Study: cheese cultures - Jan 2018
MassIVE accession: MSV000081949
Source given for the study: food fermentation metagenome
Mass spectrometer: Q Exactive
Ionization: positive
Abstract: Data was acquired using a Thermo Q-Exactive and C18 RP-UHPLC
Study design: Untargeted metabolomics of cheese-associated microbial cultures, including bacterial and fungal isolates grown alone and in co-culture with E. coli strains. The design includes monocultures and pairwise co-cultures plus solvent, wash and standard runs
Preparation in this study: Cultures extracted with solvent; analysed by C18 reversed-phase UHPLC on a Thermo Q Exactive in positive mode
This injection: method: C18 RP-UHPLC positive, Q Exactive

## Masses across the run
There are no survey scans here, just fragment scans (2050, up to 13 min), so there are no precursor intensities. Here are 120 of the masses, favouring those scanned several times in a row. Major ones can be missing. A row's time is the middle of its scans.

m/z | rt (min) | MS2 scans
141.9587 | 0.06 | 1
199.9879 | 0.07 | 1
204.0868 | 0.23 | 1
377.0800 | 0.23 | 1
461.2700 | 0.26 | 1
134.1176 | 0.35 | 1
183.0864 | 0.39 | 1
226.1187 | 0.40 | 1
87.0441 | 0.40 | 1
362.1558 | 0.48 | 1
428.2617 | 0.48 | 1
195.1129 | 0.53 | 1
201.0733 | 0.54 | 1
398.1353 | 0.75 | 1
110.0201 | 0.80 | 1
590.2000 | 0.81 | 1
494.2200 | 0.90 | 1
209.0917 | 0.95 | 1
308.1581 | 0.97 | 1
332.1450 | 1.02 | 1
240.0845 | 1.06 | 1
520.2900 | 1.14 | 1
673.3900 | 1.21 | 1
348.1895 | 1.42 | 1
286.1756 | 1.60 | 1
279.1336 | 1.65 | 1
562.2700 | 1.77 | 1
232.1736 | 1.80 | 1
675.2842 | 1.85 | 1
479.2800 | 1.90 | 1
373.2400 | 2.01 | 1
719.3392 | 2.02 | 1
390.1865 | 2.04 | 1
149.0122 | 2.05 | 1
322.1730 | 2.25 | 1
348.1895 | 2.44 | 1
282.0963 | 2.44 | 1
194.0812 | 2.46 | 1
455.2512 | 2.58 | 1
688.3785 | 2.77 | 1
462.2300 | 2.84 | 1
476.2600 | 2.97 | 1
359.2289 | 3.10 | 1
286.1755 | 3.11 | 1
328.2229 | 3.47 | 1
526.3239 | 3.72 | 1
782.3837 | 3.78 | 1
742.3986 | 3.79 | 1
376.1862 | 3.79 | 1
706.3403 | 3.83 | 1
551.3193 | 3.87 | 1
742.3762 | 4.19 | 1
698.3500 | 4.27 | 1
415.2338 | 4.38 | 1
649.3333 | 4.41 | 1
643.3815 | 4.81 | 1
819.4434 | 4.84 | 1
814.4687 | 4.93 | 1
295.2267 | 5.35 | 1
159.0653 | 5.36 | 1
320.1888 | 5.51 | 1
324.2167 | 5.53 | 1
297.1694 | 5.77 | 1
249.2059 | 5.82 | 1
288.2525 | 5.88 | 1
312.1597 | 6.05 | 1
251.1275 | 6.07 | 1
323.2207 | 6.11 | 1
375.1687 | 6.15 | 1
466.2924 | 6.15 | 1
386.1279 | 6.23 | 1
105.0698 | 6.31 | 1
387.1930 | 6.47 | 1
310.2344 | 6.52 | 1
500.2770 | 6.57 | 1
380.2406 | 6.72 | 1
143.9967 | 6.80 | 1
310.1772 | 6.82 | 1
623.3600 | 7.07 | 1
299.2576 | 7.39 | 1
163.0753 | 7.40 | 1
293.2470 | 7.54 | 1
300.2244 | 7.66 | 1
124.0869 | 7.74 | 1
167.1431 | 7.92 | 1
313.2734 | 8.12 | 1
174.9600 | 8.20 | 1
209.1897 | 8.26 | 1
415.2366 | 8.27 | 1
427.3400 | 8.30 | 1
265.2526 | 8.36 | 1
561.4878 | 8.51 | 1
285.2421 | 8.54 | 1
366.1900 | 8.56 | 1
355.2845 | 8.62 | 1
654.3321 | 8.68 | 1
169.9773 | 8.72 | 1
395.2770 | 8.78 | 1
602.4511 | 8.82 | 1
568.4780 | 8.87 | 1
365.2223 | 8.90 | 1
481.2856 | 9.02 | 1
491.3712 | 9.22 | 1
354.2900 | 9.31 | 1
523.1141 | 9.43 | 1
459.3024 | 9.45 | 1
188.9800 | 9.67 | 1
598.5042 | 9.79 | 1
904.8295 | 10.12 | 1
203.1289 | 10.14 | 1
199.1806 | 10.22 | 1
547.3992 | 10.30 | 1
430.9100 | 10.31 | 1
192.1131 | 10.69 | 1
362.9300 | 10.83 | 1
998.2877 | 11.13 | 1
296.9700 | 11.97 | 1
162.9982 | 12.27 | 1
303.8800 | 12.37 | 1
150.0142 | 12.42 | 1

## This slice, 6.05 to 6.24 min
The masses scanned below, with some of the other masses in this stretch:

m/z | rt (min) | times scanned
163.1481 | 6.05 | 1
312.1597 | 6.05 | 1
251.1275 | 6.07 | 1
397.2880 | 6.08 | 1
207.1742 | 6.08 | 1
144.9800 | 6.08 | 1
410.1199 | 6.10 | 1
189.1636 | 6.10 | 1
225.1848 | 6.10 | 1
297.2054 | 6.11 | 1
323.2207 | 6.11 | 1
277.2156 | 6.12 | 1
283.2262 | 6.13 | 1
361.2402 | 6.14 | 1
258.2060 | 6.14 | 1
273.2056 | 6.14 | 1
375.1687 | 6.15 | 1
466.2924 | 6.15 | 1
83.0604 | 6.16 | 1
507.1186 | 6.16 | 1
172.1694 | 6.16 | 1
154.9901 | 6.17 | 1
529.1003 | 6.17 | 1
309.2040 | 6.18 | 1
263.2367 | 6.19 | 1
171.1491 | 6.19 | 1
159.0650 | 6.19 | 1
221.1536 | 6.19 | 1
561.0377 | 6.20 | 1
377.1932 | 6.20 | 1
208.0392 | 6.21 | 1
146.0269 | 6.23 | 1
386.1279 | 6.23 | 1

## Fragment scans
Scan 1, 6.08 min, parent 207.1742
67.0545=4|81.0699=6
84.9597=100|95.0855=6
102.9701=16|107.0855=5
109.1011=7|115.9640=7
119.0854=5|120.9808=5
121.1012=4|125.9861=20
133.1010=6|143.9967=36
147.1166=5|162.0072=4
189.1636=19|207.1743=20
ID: Composition C14H23O+; not identified further. Some main peaks are unassigned, so the spectrum may be mixed.

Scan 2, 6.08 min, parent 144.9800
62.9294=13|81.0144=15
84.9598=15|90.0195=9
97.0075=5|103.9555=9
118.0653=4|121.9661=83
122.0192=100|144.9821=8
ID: Reads as inorganic or metal-containing ion. This scan alone may not settle the call. Estimated probability 0.78.

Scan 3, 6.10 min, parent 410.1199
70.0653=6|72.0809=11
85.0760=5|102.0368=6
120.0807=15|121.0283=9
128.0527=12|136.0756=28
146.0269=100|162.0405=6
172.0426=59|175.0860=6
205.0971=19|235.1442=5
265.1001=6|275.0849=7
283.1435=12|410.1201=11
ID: Likely formula C18H23N3O4S2 ([M+H]+, ion C18H24N3O4S2+). Estimated probability 0.93. Likely class: Carboxylic acids and derivatives.
Peaks: 410.1201 = C18H24N3O4S2+ (precursor); 283.1435 = C17H19N2O2+; 275.0849 = C14H15N2O2S+; 265.1001 = C13H17N2O2S+; 235.1442 = C13H19N2O2+; 205.0971 = C11H13N2O2+; 175.0860 = C10H11N2O+; 172.0426 = C7H10NO2S+; 162.0405 = C6H12NS2+; 146.0269 = C5H8NO2S+; 136.0756 = C8H10NO+; 128.0527 = C6H10NS+; 121.0283 = C7H5O2+; 120.0807 = C8H10N+; 102.0368 = C4H8NS+; 85.0760 = C4H9N2+; 72.0809 = C4H10N+; 70.0653 = C4H8N+

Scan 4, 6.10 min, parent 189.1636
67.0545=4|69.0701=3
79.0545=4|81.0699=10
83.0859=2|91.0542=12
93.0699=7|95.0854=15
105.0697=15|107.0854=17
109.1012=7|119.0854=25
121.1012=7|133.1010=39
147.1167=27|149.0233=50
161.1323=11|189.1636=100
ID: Composition C14H21+; not identified further. Estimated probability 1.00.
Peaks: 189.1636 = C14H21+ (precursor); 161.1323 = C12H17+; 147.1167 = C11H15+; 133.1010 = C10H13+; 121.1012 = C9H13+; 119.0854 = C9H11+; 109.1012 = C8H13+; 107.0854 = C8H11+; 105.0697 = C8H9+; 95.0854 = C7H11+; 93.0699 = C7H9+; 91.0542 = C7H7+; 83.0859 = C6H11+; 81.0699 = C6H9+; 79.0545 = C6H7+; 69.0701 = C5H9+; 67.0545 = C5H7+

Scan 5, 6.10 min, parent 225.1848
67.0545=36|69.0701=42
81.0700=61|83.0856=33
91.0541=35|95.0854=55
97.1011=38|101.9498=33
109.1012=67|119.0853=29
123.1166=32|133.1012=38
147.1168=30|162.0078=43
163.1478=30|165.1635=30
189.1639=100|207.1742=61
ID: Composition C14H25O2+; not identified further. Estimated probability 1.00.
Peaks: 207.1742 = C14H23O+; 189.1639 = C14H21+; 165.1635 = C12H21+; 163.1478 = C12H19+; 147.1168 = C11H15+; 123.1166 = C9H15+; 119.0853 = C9H11+; 109.1012 = C8H13+; 97.1011 = C7H13+; 95.0854 = C7H11+; 91.0541 = C7H7+; 83.0856 = C6H11+; 81.0700 = C6H9+; 69.0701 = C5H9+; 67.0545 = C5H7+

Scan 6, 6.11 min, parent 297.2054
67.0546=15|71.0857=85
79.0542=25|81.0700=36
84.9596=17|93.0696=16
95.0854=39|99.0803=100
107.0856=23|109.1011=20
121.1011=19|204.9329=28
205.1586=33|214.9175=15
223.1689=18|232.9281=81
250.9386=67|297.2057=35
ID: By mass alone: 121.1011 C9H13+, 109.1011 C8H13+, 107.0856 C8H11+, 99.0803 C6H11O+, 95.0854 C7H11+, 93.0696 C7H9+, 81.0700 C6H9+, 79.0542 C6H7+, 71.0857 C5H11+, 67.0546 C5H7+.

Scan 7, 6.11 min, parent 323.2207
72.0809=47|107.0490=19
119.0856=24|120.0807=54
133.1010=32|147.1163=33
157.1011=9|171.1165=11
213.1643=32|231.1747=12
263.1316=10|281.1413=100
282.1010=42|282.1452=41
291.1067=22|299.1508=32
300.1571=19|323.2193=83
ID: By mass alone: 147.1163 C11H15+, 133.1010 C10H13+, 120.0807 C8H10N+, 119.0856 C9H11+, 107.0490 C7H7O+, 72.0809 C4H10N+.

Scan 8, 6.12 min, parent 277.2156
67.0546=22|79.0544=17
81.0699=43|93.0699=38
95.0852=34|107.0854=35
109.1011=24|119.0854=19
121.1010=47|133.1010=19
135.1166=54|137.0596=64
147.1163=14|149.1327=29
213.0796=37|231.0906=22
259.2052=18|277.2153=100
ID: Composition C18H29O2+; not identified further. Estimated probability 1.00. Likely class: Fatty Acyls.
Peaks: 277.2153 = C18H29O2+ (precursor); 259.2052 = C18H27O+; 149.1327 = C11H17+; 147.1163 = C11H15+; 137.0596 = C8H9O2+; 135.1166 = C10H15+; 133.1010 = C10H13+; 121.1010 = C9H13+; 119.0854 = C9H11+; 109.1011 = C8H13+; 107.0854 = C8H11+; 95.0852 = C7H11+; 93.0699 = C7H9+; 81.0699 = C6H9+; 79.0544 = C6H7+; 67.0546 = C5H7+

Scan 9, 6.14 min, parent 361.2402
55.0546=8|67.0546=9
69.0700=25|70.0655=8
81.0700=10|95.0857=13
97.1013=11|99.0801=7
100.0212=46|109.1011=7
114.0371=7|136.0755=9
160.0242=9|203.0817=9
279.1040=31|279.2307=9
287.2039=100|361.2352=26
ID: Tentative composition C22H33O4+. Some main peaks are unassigned, so the spectrum may be mixed.

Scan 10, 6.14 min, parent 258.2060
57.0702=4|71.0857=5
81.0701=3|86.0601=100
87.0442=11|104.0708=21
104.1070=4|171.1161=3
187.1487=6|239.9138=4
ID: Likely formula C14H27NO3 ([M+H]+, ion C14H28NO3+). Estimated probability 0.94.
Structure candidates for C14H27NO3 [M+H]+, most likely first: GABA-C10:0, CCCCCCCCCC(=O)NCCCC(=O)O, p=0.20; something else, p=0.80
Peaks: 187.1487 = C14H19+; 104.1070 = C5H14NO+; 104.0708 = C4H10NO2+; 87.0442 = C4H7O2+; 86.0601 = C4H8NO+; 71.0857 = C5H11+

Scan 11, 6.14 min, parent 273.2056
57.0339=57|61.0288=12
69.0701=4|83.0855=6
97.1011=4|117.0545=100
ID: Likely formula C15H28O4 ([M+H]+, ion C15H29O4+). Estimated probability 0.94.
Structure candidates for C15H28O4 [M+H]+, most likely first: (2-nonyl-1,3-dioxolan-4-yl)methyl acetate, CCCCCCCCCC1OCC(COC(C)=O)O1, p=0.43; something else, p=0.57
Peaks: 117.0545 = C5H9O3+; 83.0855 = C6H11+; 69.0701 = C5H9+; 61.0288 = C2H5O2+; 57.0339 = C3H5O+

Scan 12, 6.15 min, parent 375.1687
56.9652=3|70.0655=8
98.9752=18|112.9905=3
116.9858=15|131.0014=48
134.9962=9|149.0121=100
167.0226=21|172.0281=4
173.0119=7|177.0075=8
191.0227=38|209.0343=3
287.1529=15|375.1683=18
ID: Reads as metal adduct ion. Estimated probability 0.69.

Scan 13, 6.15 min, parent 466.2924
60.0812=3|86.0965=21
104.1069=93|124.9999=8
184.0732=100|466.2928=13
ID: lysophosphatidylcholine; LPC 14:1; C22H44NO7P; [M+H]+.
Peaks: 466.2928 = C22H45NO7P+ (precursor); 184.0732 = C5H15NO4P+; 124.9999 = C2H6O4P+; 104.1069 = C5H14NO+; 86.0965 = C5H12N+

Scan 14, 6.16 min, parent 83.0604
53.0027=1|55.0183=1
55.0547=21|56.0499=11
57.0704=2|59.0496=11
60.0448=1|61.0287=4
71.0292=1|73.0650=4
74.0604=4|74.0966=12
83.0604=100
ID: Likely formula C4H6N2 ([M+H]+, ion C4H7N2+).

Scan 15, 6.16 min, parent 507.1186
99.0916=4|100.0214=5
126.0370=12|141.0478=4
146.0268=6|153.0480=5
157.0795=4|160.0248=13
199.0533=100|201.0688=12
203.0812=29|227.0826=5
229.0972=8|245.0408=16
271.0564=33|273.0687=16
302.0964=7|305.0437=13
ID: Likely formula C22H26N4O4S3 ([M+H]+, ion C22H27N4O4S3+). Estimated probability 0.77.
Peaks: 305.0437 = C11H17N2O2S3+; 302.0964 = C15H16N3O2S+; 245.0408 = C9H13N2O2S2+; 203.0812 = C11H11N2O2+; 201.0688 = C8H13N2O2S+; 160.0248 = C6H10NS2+; 157.0795 = C7H13N2S+; 153.0480 = C7H9N2S+; 146.0268 = C5H8NO2S+; 141.0478 = C6H9N2S+; 126.0370 = C6H8NS+; 100.0214 = C4H6NS+; 99.0916 = C5H11N2+

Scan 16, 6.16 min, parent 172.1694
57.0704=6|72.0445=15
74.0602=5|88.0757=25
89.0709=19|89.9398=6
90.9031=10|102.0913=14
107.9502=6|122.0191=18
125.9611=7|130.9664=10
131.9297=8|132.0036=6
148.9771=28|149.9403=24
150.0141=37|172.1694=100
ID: Likely formula C10H21NO ([M+H]+, ion C10H22NO+).

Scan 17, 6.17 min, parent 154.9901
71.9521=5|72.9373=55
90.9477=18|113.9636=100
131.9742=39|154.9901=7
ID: Reads as inorganic or metal-containing ion. Estimated probability 0.80.

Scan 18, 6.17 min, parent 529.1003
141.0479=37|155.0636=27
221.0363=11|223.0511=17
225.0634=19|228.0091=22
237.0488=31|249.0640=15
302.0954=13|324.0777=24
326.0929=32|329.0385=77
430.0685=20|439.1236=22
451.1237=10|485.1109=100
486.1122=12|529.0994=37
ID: Appears at about the same time as scan 15, and the two masses fit one molecule, C22H26N4O4S3, as [M+H]+ there and [M+Na]+ here. That would make the ion C22H26N4NaO4S3+.
Peaks: 529.0994 = C22H26N4NaO4S3+ (precursor); 485.1109 = C21H26N4NaO2S3+; 451.1237 = C21H24N4NaO2S2+; 439.1236 = C20H24N4NaO2S2+; 430.0685 = C18H21N3NaO2S3+; 326.0929 = C15H17N3NaO2S+; 324.0777 = C15H15N3NaO2S+; 228.0091 = C10H7NNaO2S+; 225.0634 = C11H10N2NaO2+; 155.0636 = C7H11N2S+; 141.0479 = C6H9N2S+

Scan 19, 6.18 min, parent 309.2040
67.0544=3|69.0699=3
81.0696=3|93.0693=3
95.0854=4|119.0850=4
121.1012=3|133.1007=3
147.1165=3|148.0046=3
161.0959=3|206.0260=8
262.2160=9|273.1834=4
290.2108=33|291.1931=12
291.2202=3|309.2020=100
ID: Tentative composition C16H30NaO4+. This spectrum alone may not be enough to confirm it.

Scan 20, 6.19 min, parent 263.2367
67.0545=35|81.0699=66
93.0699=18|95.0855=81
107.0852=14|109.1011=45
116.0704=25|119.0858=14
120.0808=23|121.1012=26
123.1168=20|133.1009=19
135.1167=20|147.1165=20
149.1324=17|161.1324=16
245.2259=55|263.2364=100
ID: [M+H]+ of 2,4,6-Tri-tert-butylphenol (C18H30O); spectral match. CC(C)(C)c1cc(C(C)(C)C)c(O)c(C(C)(C)C)c1 Regioisomers cannot be ruled out by MS2.
Peaks: 263.2364 = C18H31O+ (precursor); 245.2259 = C18H29+; 161.1324 = C12H17+; 149.1324 = C11H17+; 147.1165 = C11H15+; 135.1167 = C10H15+; 133.1009 = C10H13+; 123.1168 = C9H15+; 121.1012 = C9H13+; 119.0858 = C9H11+; 109.1011 = C8H13+; 107.0852 = C8H11+; 95.0855 = C7H11+; 93.0699 = C7H9+; 81.0699 = C6H9+; 67.0545 = C5H7+

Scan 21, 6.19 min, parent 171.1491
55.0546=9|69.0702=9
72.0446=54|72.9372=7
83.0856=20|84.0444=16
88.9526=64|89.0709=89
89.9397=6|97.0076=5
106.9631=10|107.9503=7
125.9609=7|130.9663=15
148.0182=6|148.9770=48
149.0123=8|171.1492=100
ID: Composition C9H19N2O+; not identified further. Estimated probability 0.96.
Structure candidates for C9H18N2O [M+H]+, most likely first: 3-Cyclohexyl-1,1-dimethylurea, CN(C)C(=O)NC1CCCCC1, p=0.38; something else, p=0.62
Peaks: 171.1492 = C9H19N2O+ (precursor); 89.0709 = C3H9N2O+; 84.0444 = C4H6NO+; 83.0856 = C6H11+; 72.0446 = C3H6NO+; 69.0702 = C5H9+; 55.0546 = C4H7+

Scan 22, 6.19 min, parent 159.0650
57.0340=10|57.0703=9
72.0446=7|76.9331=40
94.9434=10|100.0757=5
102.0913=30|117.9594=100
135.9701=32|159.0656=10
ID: Reads as inorganic or metal-containing ion. This scan alone may not settle the call. Estimated probability 0.78.

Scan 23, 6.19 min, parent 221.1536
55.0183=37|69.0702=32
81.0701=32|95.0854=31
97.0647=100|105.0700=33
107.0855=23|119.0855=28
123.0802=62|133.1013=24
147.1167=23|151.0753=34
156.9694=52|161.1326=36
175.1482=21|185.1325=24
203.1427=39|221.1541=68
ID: Composition C14H21O2+; not identified further. Estimated probability 1.00.
Peaks: 221.1541 = C14H21O2+ (precursor); 203.1427 = C14H19O+; 185.1325 = C14H17+; 175.1482 = C13H19+; 161.1326 = C12H17+; 151.0753 = C9H11O2+; 147.1167 = C11H15+; 133.1013 = C10H13+; 123.0802 = C8H11O+; 119.0855 = C9H11+; 107.0855 = C8H11+; 105.0700 = C8H9+; 97.0647 = C6H9O+; 95.0854 = C7H11+; 81.0701 = C6H9+; 69.0702 = C5H9+; 55.0183 = C3H3O+

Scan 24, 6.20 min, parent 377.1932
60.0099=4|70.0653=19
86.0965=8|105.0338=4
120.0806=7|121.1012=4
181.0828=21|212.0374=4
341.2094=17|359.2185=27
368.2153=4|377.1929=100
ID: By mass alone: 121.1012 C9H13+, 120.0806 C8H10N+, 86.0965 C5H12N+, 70.0653 C4H8N+.

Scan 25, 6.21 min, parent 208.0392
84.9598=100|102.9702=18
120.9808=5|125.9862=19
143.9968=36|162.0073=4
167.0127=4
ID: Likely calcium adduct ion: CaC7H10N3O2+. Estimated probability 0.80.

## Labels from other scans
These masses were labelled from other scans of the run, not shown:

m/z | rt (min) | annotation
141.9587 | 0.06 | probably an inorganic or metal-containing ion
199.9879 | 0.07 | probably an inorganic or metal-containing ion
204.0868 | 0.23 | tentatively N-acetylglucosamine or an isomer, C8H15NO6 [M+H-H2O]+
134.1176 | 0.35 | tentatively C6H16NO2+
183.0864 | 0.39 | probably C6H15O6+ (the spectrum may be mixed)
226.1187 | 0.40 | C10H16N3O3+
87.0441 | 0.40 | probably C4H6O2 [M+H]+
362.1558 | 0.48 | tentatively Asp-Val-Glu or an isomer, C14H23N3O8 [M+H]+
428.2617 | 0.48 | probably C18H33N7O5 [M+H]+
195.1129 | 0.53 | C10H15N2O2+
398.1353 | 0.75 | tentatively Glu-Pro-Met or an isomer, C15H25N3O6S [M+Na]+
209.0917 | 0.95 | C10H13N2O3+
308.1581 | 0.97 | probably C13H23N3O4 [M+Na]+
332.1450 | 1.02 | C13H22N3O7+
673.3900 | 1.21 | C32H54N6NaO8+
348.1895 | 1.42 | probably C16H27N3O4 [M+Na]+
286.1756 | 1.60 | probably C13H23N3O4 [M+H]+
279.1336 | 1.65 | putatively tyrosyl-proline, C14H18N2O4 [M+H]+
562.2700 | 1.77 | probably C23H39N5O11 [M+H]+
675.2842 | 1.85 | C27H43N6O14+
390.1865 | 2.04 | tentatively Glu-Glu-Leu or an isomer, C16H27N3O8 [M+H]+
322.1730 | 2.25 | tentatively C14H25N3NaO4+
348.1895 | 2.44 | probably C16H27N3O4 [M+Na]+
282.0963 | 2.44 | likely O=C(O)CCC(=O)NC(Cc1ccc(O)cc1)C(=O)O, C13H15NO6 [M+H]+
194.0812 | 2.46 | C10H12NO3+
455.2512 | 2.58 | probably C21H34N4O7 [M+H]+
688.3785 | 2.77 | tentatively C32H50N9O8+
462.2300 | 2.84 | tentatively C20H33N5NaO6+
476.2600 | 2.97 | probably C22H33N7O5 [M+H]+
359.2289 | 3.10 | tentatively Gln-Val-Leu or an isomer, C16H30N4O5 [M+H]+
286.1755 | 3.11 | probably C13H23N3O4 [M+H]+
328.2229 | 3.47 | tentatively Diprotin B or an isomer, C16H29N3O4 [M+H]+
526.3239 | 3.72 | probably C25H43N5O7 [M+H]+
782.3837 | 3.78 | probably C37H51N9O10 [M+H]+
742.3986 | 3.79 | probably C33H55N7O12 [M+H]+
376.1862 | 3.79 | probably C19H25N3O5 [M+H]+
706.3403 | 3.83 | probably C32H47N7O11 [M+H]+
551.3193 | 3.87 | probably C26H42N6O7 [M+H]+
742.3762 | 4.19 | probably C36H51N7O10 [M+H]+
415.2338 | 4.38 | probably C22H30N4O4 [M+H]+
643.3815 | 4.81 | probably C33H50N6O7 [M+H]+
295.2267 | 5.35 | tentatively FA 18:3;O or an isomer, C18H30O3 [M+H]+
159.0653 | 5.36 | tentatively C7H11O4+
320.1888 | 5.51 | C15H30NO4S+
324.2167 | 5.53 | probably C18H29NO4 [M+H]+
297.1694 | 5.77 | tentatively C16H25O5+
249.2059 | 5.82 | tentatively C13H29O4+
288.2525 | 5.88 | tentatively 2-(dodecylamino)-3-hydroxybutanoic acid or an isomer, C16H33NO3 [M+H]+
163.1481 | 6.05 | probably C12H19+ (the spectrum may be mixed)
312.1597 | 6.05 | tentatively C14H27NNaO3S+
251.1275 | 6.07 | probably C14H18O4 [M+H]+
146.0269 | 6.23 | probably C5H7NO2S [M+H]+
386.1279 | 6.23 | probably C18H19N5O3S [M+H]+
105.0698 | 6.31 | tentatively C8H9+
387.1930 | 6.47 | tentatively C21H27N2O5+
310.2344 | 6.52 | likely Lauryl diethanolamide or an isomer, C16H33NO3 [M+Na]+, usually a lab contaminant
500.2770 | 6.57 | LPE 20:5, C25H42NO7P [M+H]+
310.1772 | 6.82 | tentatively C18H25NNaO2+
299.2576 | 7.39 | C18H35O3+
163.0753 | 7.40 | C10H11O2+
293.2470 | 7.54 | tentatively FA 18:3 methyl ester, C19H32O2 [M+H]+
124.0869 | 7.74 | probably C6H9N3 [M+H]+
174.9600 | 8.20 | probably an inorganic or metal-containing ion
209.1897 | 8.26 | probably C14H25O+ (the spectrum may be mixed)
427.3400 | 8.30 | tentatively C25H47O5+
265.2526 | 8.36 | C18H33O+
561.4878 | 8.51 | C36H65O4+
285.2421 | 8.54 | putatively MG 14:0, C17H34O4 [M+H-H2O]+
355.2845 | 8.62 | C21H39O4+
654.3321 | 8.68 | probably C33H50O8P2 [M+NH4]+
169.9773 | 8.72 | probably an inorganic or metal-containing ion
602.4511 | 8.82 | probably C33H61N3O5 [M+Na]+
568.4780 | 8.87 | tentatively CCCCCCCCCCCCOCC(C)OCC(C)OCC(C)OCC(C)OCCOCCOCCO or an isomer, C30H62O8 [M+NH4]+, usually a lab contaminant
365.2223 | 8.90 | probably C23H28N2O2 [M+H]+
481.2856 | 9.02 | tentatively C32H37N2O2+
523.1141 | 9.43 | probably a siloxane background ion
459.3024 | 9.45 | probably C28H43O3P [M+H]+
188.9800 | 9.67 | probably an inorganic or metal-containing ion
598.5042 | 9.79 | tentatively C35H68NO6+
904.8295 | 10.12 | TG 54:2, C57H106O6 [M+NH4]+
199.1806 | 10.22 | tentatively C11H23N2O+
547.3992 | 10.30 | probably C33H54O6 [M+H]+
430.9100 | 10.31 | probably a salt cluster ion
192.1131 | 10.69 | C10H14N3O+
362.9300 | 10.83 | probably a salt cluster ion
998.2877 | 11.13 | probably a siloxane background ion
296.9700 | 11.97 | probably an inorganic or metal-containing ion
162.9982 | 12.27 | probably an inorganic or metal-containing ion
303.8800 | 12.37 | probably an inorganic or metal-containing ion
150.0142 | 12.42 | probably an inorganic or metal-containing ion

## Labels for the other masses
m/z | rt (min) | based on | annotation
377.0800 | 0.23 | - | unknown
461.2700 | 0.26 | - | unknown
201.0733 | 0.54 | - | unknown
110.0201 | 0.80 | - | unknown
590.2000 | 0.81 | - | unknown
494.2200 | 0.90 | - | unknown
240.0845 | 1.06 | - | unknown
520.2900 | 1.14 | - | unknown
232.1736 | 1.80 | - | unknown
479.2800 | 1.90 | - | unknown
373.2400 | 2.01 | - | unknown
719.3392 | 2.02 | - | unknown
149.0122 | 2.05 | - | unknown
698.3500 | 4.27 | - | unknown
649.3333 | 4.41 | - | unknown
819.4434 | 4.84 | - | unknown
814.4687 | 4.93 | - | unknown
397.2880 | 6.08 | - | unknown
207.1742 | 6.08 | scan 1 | probably C14H23O+ (the spectrum may be mixed)
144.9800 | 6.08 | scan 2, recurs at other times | probably an inorganic or metal-containing ion (perhaps background, or a peak's tail)
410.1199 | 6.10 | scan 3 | probably C18H23N3O4S2 [M+H]+
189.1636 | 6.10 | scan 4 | C14H21+
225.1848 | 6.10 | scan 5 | C14H25O2+
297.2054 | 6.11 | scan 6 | unknown
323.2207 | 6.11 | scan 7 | unknown
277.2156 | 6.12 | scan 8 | C18H29O2+
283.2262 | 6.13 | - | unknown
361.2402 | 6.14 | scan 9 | tentatively C22H33O4+ (the spectrum may be mixed)
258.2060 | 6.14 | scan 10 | probably C14H27NO3 [M+H]+
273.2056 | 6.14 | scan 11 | probably C15H28O4 [M+H]+
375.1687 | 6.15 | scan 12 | probably a metal adduct ion
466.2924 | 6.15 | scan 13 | LPC 14:1, C22H44NO7P [M+H]+
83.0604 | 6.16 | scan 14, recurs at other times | probably C4H6N2 [M+H]+ (perhaps background, or a peak's tail)
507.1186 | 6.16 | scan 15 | probably C22H26N4O4S3 [M+H]+
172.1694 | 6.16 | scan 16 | probably C10H21NO [M+H]+
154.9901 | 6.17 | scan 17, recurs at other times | probably an inorganic or metal-containing ion (perhaps background, or a peak's tail)
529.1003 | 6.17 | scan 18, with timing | probably [M+Na]+ of the molecule that gives 507.1186 (C22H26N4O4S3)
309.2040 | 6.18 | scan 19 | tentatively C16H30NaO4+
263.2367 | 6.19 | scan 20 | putatively 2,4,6-Tri-tert-butylphenol, C18H30O [M+H]+, usually a lab contaminant
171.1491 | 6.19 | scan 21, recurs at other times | C9H19N2O+ (perhaps background, or a peak's tail)
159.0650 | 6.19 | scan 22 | probably an inorganic or metal-containing ion
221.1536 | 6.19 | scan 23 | C14H21O2+
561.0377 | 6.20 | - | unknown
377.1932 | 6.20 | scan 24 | unknown
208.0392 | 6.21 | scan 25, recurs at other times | probably a calcium adduct ion (perhaps background, or a peak's tail)
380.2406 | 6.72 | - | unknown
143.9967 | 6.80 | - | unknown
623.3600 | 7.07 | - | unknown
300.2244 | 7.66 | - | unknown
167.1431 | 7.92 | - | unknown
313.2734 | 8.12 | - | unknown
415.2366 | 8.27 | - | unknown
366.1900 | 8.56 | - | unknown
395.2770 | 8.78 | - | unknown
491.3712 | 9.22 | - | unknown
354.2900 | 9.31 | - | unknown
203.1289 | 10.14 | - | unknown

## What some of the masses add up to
- At 6.16 min, 2 masses probably come from one molecule, C22H26N4O4S3: 507.1186 [M+H]+ and 529.1003 [M+Na]+.